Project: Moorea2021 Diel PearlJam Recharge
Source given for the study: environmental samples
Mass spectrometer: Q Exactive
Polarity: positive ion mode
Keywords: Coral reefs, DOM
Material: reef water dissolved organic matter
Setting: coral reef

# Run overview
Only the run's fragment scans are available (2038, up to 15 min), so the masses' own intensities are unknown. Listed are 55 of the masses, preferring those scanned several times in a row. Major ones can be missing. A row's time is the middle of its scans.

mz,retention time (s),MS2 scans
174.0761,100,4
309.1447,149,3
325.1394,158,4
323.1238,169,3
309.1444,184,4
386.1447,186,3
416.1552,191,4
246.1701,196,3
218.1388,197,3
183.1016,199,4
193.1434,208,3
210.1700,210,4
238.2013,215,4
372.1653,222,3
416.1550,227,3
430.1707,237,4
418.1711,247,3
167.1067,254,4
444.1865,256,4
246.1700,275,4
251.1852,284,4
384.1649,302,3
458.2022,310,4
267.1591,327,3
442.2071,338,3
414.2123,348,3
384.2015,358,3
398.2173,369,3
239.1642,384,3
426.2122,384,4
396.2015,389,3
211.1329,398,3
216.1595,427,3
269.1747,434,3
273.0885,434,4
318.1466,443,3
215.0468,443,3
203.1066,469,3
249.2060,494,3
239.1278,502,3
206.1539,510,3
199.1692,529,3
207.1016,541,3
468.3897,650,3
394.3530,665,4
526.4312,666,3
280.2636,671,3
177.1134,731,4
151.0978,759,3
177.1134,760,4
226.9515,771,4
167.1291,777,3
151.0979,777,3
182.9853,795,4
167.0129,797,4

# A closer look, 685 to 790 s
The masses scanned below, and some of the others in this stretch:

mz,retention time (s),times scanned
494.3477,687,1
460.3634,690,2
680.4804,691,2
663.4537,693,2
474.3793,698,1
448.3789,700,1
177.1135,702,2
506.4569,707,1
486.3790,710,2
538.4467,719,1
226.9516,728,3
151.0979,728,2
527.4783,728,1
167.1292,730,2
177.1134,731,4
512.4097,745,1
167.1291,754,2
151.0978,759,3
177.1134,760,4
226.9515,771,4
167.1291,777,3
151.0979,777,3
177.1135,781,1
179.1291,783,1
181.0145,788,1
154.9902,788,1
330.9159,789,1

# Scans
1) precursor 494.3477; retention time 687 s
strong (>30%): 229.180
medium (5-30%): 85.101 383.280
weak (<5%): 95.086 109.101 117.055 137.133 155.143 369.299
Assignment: The ion is best explained as C28H48NO6+.
Annotated peaks: 383.280: C22H39O5+ loss of C6H9NO | 229.180: C13H25O3+ | 85.101: C6H13+

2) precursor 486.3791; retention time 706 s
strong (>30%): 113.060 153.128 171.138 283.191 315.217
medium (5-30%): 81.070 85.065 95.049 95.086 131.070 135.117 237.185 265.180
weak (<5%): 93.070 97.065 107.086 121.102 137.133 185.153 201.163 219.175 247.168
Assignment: Likely formula C27H48O6 ([M+NH4]+, ion C27H52NO6+).
Annotated peaks: 315.217: C17H31O5+ loss of C10H21NO | 283.191: C16H27O4+ | 265.180: C16H25O3+ | 237.185: C15H25O2+ | 171.138: C10H19O2+ | 153.128: C10H17O+ | 135.117: C10H15+ | 131.070: C6H11O3+ | 113.060: C6H9O2+ | 107.086: C8H11+ | 95.086: C7H11+ | 95.049: C6H7O+ | 85.065: C5H9O+ | 81.070: C6H9+

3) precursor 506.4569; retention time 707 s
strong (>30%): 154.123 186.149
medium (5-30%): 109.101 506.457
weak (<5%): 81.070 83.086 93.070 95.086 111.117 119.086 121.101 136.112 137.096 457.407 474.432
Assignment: Ion formula C32H60NO3+; adduct and structure open.
Annotated peaks: 506.457: C32H60NO3+ precursor | 474.432: C31H56NO2+ loss of CH4O | 186.149: C10H20NO2+ | 154.123: C9H16NO+ | 109.101: C8H13+

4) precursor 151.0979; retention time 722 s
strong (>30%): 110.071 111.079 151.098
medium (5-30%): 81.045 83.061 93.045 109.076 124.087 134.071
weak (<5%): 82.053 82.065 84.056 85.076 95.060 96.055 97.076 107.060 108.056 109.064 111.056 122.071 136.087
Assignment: Ion formula C7H11N4+; adduct and structure open.
Annotated peaks: 151.098: C7H11N4+ precursor | 134.071: C7H8N3+ loss of NH3 | 124.087: C6H10N3+ loss of HCN | 122.071: C6H8N3+ loss of CH3N | 110.071: C5H8N3+ loss of C2H3N | 109.076: C6H9N2+ loss of CH2N2 | 93.045: C5H5N2+ loss of C2H6N2 | 83.061: C4H7N2+ loss of C3H4N2 | 81.045: C4H5N2+ loss of C3H6N2

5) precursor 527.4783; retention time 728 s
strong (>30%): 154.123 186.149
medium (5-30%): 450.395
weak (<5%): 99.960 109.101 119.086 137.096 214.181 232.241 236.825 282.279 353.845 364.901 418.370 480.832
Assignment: Ion formula probably C31H63N2O4+.
Annotated peaks: 450.395: C28H52NO3+ | 186.149: C10H20NO2+ | 154.123: C9H16NO+ | 137.096: C9H13O+ | 109.101: C8H13+

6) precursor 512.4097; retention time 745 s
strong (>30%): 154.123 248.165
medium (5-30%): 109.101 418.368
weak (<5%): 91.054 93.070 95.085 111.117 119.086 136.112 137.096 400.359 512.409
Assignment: Ion formula C33H54NO3+; adduct and structure open.
Annotated peaks: 512.409: C33H54NO3+ precursor | 418.368: C27H48NO2+ loss of C6H6O | 248.165: C15H22NO2+ | 154.123: C9H16NO+ | 137.096: C9H13O+ | 109.101: C8H13+

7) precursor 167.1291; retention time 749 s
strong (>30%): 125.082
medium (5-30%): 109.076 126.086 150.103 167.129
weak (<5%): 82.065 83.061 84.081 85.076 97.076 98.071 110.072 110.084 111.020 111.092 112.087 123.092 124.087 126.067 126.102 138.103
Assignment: Ion formula C8H15N4+; adduct and structure open.
Annotated peaks: 167.129: C8H15N4+ precursor | 150.103: C8H12N3+ loss of NH3 | 125.082: C5H9N4+ loss of C3H6 | 109.076: C6H9N2+ loss of C2H6N2

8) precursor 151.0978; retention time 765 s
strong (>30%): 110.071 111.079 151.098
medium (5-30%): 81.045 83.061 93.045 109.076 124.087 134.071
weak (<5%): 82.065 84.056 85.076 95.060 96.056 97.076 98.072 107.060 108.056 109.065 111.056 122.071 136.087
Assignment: Ion formula C7H11N4+; adduct and structure open.
Annotated peaks: 151.098: C7H11N4+ precursor | 134.071: C7H8N3+ loss of NH3 | 124.087: C6H10N3+ loss of HCN | 122.071: C6H8N3+ loss of CH3N | 110.071: C5H8N3+ loss of C2H3N | 109.076: C6H9N2+ loss of CH2N2 | 93.045: C5H5N2+ loss of C2H6N2 | 83.061: C4H7N2+ loss of C3H4N2 | 81.045: C4H5N2+ loss of C3H6N2

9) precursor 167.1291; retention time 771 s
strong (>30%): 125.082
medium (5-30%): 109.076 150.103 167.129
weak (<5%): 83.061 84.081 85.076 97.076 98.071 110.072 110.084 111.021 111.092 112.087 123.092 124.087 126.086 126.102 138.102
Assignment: Ion formula C8H15N4+; adduct and structure open.
Annotated peaks: 167.129: C8H15N4+ precursor | 150.103: C8H12N3+ loss of NH3 | 125.082: C5H9N4+ loss of C3H6 | 109.076: C6H9N2+ loss of C2H6N2

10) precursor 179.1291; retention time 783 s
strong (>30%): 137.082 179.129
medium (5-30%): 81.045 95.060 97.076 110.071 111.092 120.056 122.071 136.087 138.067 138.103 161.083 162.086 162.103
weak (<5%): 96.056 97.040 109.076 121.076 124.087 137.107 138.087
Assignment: Ion formula C9H15N4+; adduct and structure open.
Annotated peaks: 179.129: C9H15N4+ precursor | 162.103: C9H12N3+ loss of NH3 | 138.103: C7H12N3+ loss of C2H3N | 137.107: C8H13N2+ loss of CH2N2 | 137.082: C6H9N4+ loss of C3H6 | 136.087: C7H10N3+ loss of C2H5N | 124.087: C6H10N3+ loss of C3H5N | 122.071: C6H8N3+ loss of C3H7N | 121.076: C7H9N2+ loss of C2H6N2 | 120.056: C6H6N3+ loss of C3H9N | 111.092: C6H11N2+ loss of C3H4N2 | 110.071: C5H8N3+ loss of C4H7N | 97.076: C5H9N2+ loss of C4H6N2 | 96.056: C4H6N3+ loss of C5H9N | 95.060: C5H7N2+ loss of C4H8N2 | 81.045: C4H5N2+ loss of C5H10N2

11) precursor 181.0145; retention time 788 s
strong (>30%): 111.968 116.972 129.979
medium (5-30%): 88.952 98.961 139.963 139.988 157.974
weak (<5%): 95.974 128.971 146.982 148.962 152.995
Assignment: Reads as inorganic or metal-containing ion.

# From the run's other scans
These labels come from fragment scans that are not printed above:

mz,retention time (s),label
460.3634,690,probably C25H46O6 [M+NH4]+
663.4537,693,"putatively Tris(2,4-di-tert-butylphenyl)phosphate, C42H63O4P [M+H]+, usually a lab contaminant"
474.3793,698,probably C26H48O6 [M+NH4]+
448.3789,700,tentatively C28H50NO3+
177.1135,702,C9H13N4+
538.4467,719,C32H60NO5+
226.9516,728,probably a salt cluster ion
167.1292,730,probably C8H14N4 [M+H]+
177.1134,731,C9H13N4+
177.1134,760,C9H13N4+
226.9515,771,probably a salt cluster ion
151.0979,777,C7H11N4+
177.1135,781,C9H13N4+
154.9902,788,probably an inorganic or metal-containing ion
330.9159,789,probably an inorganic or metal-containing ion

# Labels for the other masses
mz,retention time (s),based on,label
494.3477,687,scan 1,C28H48NO6+
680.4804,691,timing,"probably [M+NH4]+ of the molecule that gives 663.4537 (putatively Tris(2,4-di-tert-butylphenyl)phosphate), usually a lab contaminant"
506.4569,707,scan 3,C32H60NO3+
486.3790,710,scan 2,probably C27H48O6 [M+NH4]+
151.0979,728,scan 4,C7H11N4+
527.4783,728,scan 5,tentatively C31H63N2O4+
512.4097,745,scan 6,C33H54NO3+
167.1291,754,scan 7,C8H15N4+
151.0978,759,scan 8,C7H11N4+
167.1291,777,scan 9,C8H15N4+
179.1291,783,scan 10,C9H15N4+
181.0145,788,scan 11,probably an inorganic or metal-containing ion

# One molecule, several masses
- At 693 s, 2 masses probably come from one molecule, putatively Tris(2,4-di-tert-butylphenyl)phosphate (C42H63O4P), usually a lab contaminant: 663.4537 [M+H]+ and 680.4804 [M+NH4]+.